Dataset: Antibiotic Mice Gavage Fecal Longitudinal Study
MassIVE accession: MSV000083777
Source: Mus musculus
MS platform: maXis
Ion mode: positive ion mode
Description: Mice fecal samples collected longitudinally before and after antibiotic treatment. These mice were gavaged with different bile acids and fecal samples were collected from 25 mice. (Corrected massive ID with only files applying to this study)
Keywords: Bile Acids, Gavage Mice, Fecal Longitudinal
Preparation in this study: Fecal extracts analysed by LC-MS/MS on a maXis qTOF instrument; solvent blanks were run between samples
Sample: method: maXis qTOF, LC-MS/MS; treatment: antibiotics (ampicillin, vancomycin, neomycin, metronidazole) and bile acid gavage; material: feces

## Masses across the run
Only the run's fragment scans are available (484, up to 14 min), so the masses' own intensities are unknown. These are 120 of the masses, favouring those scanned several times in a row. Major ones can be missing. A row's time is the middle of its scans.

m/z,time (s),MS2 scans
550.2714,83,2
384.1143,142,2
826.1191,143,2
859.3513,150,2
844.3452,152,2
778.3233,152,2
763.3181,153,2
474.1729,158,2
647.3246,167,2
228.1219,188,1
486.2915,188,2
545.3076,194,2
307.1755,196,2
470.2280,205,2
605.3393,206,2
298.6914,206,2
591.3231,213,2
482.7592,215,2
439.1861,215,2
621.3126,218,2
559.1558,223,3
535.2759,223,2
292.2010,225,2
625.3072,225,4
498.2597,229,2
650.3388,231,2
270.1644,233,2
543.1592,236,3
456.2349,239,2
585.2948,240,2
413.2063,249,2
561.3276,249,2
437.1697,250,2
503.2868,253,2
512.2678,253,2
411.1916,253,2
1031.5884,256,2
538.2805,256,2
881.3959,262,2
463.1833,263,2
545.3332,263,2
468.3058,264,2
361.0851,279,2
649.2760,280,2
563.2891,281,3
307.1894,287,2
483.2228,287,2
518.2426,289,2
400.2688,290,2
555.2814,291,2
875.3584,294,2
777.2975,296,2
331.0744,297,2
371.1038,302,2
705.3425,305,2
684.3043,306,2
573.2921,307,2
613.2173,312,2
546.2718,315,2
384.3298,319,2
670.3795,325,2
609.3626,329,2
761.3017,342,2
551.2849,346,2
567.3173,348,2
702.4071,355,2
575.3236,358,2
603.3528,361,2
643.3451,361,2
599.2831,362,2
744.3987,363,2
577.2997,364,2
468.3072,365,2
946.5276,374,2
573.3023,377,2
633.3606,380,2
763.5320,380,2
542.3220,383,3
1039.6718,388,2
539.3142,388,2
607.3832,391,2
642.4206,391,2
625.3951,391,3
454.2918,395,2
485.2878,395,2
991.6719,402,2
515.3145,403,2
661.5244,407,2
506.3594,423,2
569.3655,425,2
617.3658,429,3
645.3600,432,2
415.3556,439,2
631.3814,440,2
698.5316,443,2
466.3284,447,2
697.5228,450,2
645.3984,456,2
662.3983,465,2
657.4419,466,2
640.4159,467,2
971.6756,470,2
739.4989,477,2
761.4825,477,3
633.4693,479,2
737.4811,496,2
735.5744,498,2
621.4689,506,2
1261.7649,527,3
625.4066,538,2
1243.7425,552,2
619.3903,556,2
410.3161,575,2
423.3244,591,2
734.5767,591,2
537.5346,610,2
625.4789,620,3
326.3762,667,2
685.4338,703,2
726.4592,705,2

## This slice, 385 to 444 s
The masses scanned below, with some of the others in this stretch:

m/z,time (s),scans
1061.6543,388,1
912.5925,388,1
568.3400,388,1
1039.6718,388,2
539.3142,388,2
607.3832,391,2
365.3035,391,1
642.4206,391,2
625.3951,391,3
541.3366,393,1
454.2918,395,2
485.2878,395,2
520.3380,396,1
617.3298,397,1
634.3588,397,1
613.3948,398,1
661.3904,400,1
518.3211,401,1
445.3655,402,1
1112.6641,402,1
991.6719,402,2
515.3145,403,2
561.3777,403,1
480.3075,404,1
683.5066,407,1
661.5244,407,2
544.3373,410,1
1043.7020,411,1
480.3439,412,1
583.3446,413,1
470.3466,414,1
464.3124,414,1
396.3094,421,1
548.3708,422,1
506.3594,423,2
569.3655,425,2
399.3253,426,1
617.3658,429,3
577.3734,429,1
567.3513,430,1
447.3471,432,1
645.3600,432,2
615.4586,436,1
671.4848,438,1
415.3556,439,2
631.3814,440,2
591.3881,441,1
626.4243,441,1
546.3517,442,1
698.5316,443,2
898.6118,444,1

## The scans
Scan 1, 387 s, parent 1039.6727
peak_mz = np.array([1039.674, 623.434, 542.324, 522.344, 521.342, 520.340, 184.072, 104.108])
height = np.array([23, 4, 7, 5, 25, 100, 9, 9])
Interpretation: Ion formula probably C52H101N2O14P2+. Some main peaks are unassigned, so the spectrum may be mixed.

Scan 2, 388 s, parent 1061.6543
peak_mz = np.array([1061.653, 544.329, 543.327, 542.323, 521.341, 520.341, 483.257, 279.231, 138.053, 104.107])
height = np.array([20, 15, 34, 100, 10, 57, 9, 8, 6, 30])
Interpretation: Ion formula probably C52H100N2NaO14P2+. Some main peaks are unassigned, so the spectrum may be mixed.

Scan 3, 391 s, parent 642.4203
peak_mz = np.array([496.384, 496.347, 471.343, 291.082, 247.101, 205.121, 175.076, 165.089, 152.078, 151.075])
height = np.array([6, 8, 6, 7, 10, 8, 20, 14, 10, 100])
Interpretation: Ion formula probably C34H60NO10+.
Peak formulas, by exact mass: m/z 496.384 C25H54NO8+ | m/z 496.347 C24H50NO9+ | m/z 175.076 C11H11O2+ | m/z 151.075 C9H11O2+

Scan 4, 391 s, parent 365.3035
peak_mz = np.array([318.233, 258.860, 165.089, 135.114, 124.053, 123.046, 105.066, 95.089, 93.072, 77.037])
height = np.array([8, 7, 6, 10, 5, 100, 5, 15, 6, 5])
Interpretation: Ion formula probably C23H41O3+. A better scan would help confirm this. Some main peaks are unassigned, so the spectrum may be mixed.

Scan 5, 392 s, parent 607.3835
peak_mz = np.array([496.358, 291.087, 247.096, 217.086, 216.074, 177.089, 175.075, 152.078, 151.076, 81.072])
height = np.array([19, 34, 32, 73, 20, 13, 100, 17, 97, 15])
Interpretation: By mass alone: 151.076 C9H11O2+.

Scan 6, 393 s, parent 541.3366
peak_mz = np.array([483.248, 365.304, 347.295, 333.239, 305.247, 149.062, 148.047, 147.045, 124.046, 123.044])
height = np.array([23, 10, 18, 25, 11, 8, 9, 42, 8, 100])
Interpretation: Ion formula probably C29H49O9+. A better scan would help confirm this.
Peak formulas, by exact mass: m/z 365.304 C23H41O3+ | m/z 347.295 C23H39O2+ | m/z 305.247 C20H33O2+ | m/z 123.044 C7H7O2+

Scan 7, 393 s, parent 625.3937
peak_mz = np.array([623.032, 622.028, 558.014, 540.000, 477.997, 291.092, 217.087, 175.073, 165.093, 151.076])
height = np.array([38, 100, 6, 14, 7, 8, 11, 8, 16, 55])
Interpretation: Ion formula probably C34H57O10+. This ion alone may not settle the call. Some main peaks are unassigned, so the spectrum may be mixed.

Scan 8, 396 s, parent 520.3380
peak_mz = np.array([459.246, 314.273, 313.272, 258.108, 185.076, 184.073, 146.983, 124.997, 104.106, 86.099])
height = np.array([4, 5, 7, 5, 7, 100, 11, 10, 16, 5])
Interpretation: Tentatively the lipid LPC 18:2 (C26H50NO7P, [M+H]+).
Peak formulas, by exact mass: m/z 313.272 C19H37O3+ | m/z 184.073 C5H15NO4P+ | m/z 146.983 C4H4O4P+

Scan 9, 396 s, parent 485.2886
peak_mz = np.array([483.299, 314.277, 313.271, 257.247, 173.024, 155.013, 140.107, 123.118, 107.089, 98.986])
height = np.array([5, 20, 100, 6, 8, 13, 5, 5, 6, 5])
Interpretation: Composition C22H46O9P+; not identified further. A better scan would help confirm this.

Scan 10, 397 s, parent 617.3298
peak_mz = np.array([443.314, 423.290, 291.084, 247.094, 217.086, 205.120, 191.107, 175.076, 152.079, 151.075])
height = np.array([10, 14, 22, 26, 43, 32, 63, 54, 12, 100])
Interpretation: Ion formula probably C34H49O10+.
Peak formulas, by exact mass: m/z 443.314 C28H43O4+ | m/z 423.290 C28H39O3+ | m/z 217.086 C13H13O3+ | m/z 191.107 C12H15O2+ | m/z 175.076 C11H11O2+ | m/z 151.075 C9H11O2+

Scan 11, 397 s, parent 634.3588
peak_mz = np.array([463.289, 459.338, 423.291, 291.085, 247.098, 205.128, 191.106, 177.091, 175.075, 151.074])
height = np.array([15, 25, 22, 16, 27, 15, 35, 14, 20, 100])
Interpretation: Ion formula probably C34H52NO10+. A better scan would help confirm this.
Peak formulas, by exact mass: m/z 463.289 C23H43O9+ | m/z 291.085 C15H15O6+ | m/z 247.098 C17H13NO+• | m/z 191.106 C12H15O2+ | m/z 177.091 C11H13O2+ | m/z 175.075 C11H11O2+ | m/z 151.074 C9H11O2+

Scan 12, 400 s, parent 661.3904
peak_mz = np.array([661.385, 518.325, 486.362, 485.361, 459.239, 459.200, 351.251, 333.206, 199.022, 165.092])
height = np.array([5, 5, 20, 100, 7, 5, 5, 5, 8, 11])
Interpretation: Likely formula C35H58O10 ([M+Na]+, ion C35H58NaO10+).
Peak formulas, by exact mass: m/z 661.385 C35H58NaO10+ (precursor) | m/z 485.361 C29H50NaO4+ | m/z 459.200 C23H32NaO8+ | m/z 333.206 C20H29O4+ | m/z 165.092 C10H13O2+

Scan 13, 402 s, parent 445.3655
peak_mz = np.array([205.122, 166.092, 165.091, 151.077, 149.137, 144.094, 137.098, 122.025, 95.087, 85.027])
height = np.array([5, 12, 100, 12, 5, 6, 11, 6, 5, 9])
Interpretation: Likely formula C29H48O3 ([M+H]+, ion C29H49O3+). A better scan would help confirm this.
Peak formulas, by exact mass: m/z 205.122 C13H17O2+ | m/z 165.091 C10H13O2+

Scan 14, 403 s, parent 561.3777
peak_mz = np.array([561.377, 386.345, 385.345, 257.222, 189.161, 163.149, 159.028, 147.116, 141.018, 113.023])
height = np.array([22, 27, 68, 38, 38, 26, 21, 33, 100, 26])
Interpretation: Ion formula probably C33H53O7+. A better scan would help confirm this.
Peak formulas, by exact mass: m/z 561.377 C33H53O7+ (precursor) | m/z 385.345 C27H45O+ | m/z 163.149 C12H19+ | m/z 159.028 C6H7O5+ | m/z 147.116 C11H15+ | m/z 141.018 C6H5O4+ | m/z 113.023 C5H5O3+

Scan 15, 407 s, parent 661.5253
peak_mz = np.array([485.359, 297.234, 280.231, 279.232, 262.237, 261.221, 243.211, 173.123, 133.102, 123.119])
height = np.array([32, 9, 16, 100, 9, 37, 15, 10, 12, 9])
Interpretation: Not annotated.

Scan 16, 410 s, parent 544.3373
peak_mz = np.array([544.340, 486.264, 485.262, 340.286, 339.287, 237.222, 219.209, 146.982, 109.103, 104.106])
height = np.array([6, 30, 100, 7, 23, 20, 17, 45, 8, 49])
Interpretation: Likely formula C26H52NO7P ([M+Na]+, ion C26H52NNaO7P+). Class: Glycerophospholipids.
Peak formulas, by exact mass: m/z 544.340 C26H52NNaO7P+ (precursor) | m/z 485.262 C23H43NaO7P+ (loss of C3H9N) | m/z 339.287 C19H40NaO3+ | m/z 237.222 C16H29O+ | m/z 146.982 C2H5NaO4P+ | m/z 104.106 C5H14NO+

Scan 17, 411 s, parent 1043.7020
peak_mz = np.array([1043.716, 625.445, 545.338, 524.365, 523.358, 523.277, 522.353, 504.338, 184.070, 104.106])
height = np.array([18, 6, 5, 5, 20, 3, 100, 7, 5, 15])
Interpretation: Comes out with scan 16, and the two masses fit one molecule, C26H52NO7P, as [M+Na]+ there and [2M+H]+ here. So this ion is probably C52H105N2O14P2+.

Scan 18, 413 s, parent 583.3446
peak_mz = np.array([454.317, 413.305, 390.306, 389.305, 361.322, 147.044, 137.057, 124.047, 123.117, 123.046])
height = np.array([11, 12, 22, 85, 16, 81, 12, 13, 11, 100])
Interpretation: By mass alone: 123.117 C9H15+.

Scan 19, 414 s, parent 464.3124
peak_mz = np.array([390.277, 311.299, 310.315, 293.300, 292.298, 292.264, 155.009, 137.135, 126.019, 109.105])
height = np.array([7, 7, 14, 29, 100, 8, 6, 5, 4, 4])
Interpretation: Composition C23H47NO6P+; not identified further. A better scan would help confirm this.

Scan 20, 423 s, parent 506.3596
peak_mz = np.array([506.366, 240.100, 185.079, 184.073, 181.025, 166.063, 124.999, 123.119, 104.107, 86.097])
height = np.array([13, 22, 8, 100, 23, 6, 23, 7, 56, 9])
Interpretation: Likely formula C26H52NO6P ([M+H]+, ion C26H53NO6P+). Class: Glycerophospholipids. A better scan would help confirm this.
Peak formulas, by exact mass: m/z 506.366 C26H53NO6P+ (precursor) | m/z 240.100 C8H19NO5P+ | m/z 184.073 C5H15NO4P+ | m/z 166.063 C5H13NO3P+ | m/z 104.107 C5H14NO+ | m/z 86.097 C5H12N+

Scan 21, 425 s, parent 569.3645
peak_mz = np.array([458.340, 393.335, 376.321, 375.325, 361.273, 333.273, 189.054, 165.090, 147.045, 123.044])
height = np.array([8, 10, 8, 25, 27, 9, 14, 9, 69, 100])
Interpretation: Likely formula C31H52O9 ([M+H]+, ion C31H53O9+). A better scan would help confirm this.
Peak formulas, by exact mass: m/z 393.335 C25H45O3+ | m/z 375.325 C25H43O2+ | m/z 361.273 C23H37O3+ | m/z 189.054 C11H9O3+ | m/z 165.090 C10H13O2+ | m/z 147.045 C9H7O2+ | m/z 123.044 C7H7O2+

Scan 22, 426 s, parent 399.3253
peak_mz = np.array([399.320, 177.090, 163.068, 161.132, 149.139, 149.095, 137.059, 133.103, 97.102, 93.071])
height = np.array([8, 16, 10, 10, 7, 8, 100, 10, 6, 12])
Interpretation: Ion formula probably C27H43O2+. A better scan would help confirm this.
Peak formulas, by exact mass: m/z 177.090 C11H13O2+ | m/z 161.132 C12H17+ | m/z 149.095 C10H13O+ | m/z 137.059 C8H9O2+

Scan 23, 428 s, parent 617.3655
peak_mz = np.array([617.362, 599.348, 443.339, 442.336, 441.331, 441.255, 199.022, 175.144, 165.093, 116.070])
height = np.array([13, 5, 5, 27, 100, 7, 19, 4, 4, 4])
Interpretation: Ion formula probably C33H54NaO9+. A better scan would help confirm this.

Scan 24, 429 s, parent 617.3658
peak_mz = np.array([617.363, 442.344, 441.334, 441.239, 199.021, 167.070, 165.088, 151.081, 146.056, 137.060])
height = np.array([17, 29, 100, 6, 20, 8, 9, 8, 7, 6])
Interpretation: Likely formula C33H54O9 ([M+Na]+, ion C33H54NaO9+).
Peak formulas, by exact mass: m/z 617.363 C33H54NaO9+ (precursor) | m/z 442.344 C29H46O3+• | m/z 441.334 C27H46NaO3+ | m/z 199.021 C6H8NaO6+ | m/z 167.070 C9H11O3+ | m/z 165.088 C8H14NaO2+ | m/z 137.060 C8H9O2+

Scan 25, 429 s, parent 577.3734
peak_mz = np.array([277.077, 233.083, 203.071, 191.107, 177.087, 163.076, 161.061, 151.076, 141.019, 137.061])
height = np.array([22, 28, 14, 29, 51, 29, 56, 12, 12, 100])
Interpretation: By mass alone: 151.076 C9H11O2+, 141.019 C6H5O4+.

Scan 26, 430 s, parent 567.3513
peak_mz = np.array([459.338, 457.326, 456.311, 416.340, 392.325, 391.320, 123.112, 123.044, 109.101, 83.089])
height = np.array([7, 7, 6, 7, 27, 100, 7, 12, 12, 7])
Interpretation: Ion formula probably C31H51O9+.
Peak formulas, by exact mass: m/z 391.320 C25H43O3+ | m/z 123.044 C7H7O2+ | m/z 109.101 C8H13+

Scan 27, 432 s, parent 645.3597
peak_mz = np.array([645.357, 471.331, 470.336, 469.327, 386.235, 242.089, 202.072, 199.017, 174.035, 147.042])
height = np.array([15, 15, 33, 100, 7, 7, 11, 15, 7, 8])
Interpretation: Ion formula probably C34H54NaO10+.
Peak formulas, by exact mass: m/z 645.357 C34H54NaO10+ (precursor) | m/z 470.336 C28H47NaO4+• | m/z 469.327 C28H46NaO4+ | m/z 147.042 C7H8NaO2+

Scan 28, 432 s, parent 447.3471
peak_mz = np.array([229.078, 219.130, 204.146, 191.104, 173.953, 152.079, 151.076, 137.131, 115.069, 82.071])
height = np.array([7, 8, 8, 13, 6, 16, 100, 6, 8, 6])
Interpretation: Composition C28H47O4+; not identified further. A better scan would help confirm this.
Structure candidates for C28H46O4 [M+H]+, most likely first: 13'-Carboxy-gamma-tocopherol, Cc1c(O)cc2c(c1C)OC(C)(CCCC(C)CCCC(C)CCCC(C)C(=O)O)CC2 0.11 | not listed 0.89
Peak formulas, by exact mass: m/z 151.076 C9H11O2+

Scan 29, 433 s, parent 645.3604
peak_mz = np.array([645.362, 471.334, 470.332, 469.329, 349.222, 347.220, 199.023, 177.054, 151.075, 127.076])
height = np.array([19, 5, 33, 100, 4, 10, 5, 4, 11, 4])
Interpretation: Likely formula C34H54O10 ([M+Na]+, ion C34H54NaO10+). A better scan would help confirm this.
Peak formulas, by exact mass: m/z 645.362 C34H54NaO10+ (precursor) | m/z 469.329 C28H46NaO4+ | m/z 199.023 C8H7O6+ | m/z 151.075 C9H11O2+ | m/z 127.076 C7H11O2+

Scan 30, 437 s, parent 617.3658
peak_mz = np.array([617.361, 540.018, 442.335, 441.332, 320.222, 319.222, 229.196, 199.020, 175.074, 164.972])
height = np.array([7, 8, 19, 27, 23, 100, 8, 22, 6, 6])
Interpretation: Ion formula probably C33H54NaO9+. A better scan would help confirm this.

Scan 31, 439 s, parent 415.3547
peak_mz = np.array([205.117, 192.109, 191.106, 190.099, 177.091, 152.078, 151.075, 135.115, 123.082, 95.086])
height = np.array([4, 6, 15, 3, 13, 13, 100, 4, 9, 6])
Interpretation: Ion formula probably C28H47O2+. Class: Prenol lipids.
Structure candidates for C28H46O2 [M+H]+, most likely first: CC(C)=CCCC(C)CCCC(C)CCCC1(C)CCc2cc(O)c(C)c(C)c2O1 0.23 | CC(C)=CCCC(C)CCCC(C)CCCC1(C)CCc2c(C)c(O)cc(C)c2O1 0.13 | not listed 0.64
Peak formulas, by exact mass: m/z 191.106 C12H15O2+ | m/z 177.091 C11H13O2+ | m/z 151.075 C9H11O2+ | m/z 95.086 C7H11+

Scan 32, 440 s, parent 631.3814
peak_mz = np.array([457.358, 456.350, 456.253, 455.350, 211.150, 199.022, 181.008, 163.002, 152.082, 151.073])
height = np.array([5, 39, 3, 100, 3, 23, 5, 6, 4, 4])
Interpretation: Ion formula probably C34H56NaO9+. A better scan would help confirm this.
Peak formulas, by exact mass: m/z 455.350 C28H48NaO3+ | m/z 199.022 C6H8NaO6+ | m/z 151.073 C7H12NaO2+

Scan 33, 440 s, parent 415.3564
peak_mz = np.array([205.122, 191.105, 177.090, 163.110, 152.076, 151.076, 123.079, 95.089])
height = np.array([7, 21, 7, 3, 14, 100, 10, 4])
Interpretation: Ranked ion formulas (unconfirmed): C28H47O2+, score 0.66. Assuming C28H47O2+: peaks explained: 205.122 C13H17O2+, 177.090 C11H13O2+, 151.076 C9H11O2+.

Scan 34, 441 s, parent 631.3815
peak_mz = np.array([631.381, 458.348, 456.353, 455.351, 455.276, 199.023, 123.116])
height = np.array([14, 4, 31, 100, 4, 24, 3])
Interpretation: Likely formula C34H56O9 ([M+Na]+, ion C34H56NaO9+).
Peak formulas, by exact mass: m/z 631.381 C34H56NaO9+ (precursor) | m/z 199.023 C8H7O6+

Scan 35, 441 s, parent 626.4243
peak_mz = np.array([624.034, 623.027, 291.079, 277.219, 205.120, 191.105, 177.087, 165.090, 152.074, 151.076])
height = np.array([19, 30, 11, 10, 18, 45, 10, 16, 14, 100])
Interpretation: Elutes with scan 34, and together they fit one molecule, C34H56O9, as [M+Na]+ there and [M+NH4]+ here. That would make the ion C34H60NO9+.
Peak formulas, by exact mass: m/z 191.105 C12H15O2+ | m/z 165.090 C10H13O2+ | m/z 151.076 C9H11O2+

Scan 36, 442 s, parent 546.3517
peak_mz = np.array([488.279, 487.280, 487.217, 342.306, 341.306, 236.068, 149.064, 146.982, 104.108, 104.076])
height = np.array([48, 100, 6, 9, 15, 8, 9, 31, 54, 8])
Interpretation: Tentatively the lipid LPC 18:0 (C26H54NO7P, [M+Na]+). A better scan would help confirm this.
Peak formulas, by exact mass: m/z 487.280 C23H45NaO7P+ (loss of C3H9N) | m/z 341.306 C21H41O3+ | m/z 146.982 C2H5NaO4P+ | m/z 104.108 C5H14NO+

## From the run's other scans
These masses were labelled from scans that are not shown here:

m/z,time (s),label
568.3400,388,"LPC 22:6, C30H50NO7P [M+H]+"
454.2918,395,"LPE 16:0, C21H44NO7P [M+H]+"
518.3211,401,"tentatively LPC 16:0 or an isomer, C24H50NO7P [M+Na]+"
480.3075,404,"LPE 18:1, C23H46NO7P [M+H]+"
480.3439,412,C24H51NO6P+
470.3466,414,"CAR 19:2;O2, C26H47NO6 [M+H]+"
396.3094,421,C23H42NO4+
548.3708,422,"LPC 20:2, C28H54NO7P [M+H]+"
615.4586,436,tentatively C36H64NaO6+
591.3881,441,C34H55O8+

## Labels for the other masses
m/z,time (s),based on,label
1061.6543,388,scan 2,tentatively C52H100N2NaO14P2+ (the spectrum may be mixed)
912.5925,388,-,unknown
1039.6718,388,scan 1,tentatively C52H101N2O14P2+ (the spectrum may be mixed)
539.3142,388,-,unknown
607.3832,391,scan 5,unknown
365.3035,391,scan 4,tentatively C23H41O3+ (the spectrum may be mixed)
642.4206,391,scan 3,tentatively C34H60NO10+
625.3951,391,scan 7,tentatively C34H57O10+ (the spectrum may be mixed)
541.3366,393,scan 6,tentatively C29H49O9+
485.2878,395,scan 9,probably C22H46O9P+
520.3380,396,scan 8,"tentatively LPC 18:2, C26H50NO7P [M+H]+"
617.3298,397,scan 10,tentatively C34H49O10+
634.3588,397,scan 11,tentatively C34H52NO10+
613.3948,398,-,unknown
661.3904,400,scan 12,probably C35H58O10 [M+Na]+
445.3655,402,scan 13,probably C29H48O3 [M+H]+
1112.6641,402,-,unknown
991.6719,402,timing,probably [2M+H]+ of the molecule that gives 518.3211 (tentatively LPC 16:0 or an isomer)
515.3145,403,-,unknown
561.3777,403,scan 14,tentatively C33H53O7+
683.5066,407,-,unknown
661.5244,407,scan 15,unknown
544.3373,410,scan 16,probably C26H52NO7P [M+Na]+
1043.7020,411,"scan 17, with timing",probably [2M+H]+ of the molecule that gives 544.3373 (C26H52NO7P)
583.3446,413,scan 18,unknown
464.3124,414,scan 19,probably C23H47NO6P+
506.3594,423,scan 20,probably C26H52NO6P [M+H]+
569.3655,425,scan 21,probably C31H52O9 [M+H]+
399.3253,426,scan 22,tentatively C27H43O2+
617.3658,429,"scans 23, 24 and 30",probably C33H54O9 [M+Na]+
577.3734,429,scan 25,unknown
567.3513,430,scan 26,tentatively C31H51O9+
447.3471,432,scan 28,probably C28H47O4+
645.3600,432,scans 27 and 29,probably C34H54O10 [M+Na]+
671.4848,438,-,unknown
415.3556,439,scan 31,tentatively C28H47O2+
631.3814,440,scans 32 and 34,probably C34H56O9 [M+Na]+
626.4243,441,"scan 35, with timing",probably [M+NH4]+ of the molecule that gives 631.3814 (C34H56O9)
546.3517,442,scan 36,"tentatively LPC 18:0, C26H54NO7P [M+Na]+"
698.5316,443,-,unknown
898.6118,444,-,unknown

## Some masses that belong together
- At 401 s, 2 masses probably come from one molecule, tentatively LPC 16:0 or an isomer (C24H50NO7P): 518.3211 [M+Na]+ and 991.6719 [2M+H]+.
- At 410 s, 2 masses probably come from one molecule, C26H52NO7P: 544.3373 [M+Na]+ and 1043.7020 [2M+H]+.
- At 440 s, 2 masses probably come from one molecule, C34H56O9: 631.3814 [M+Na]+ and 626.4243 [M+NH4]+.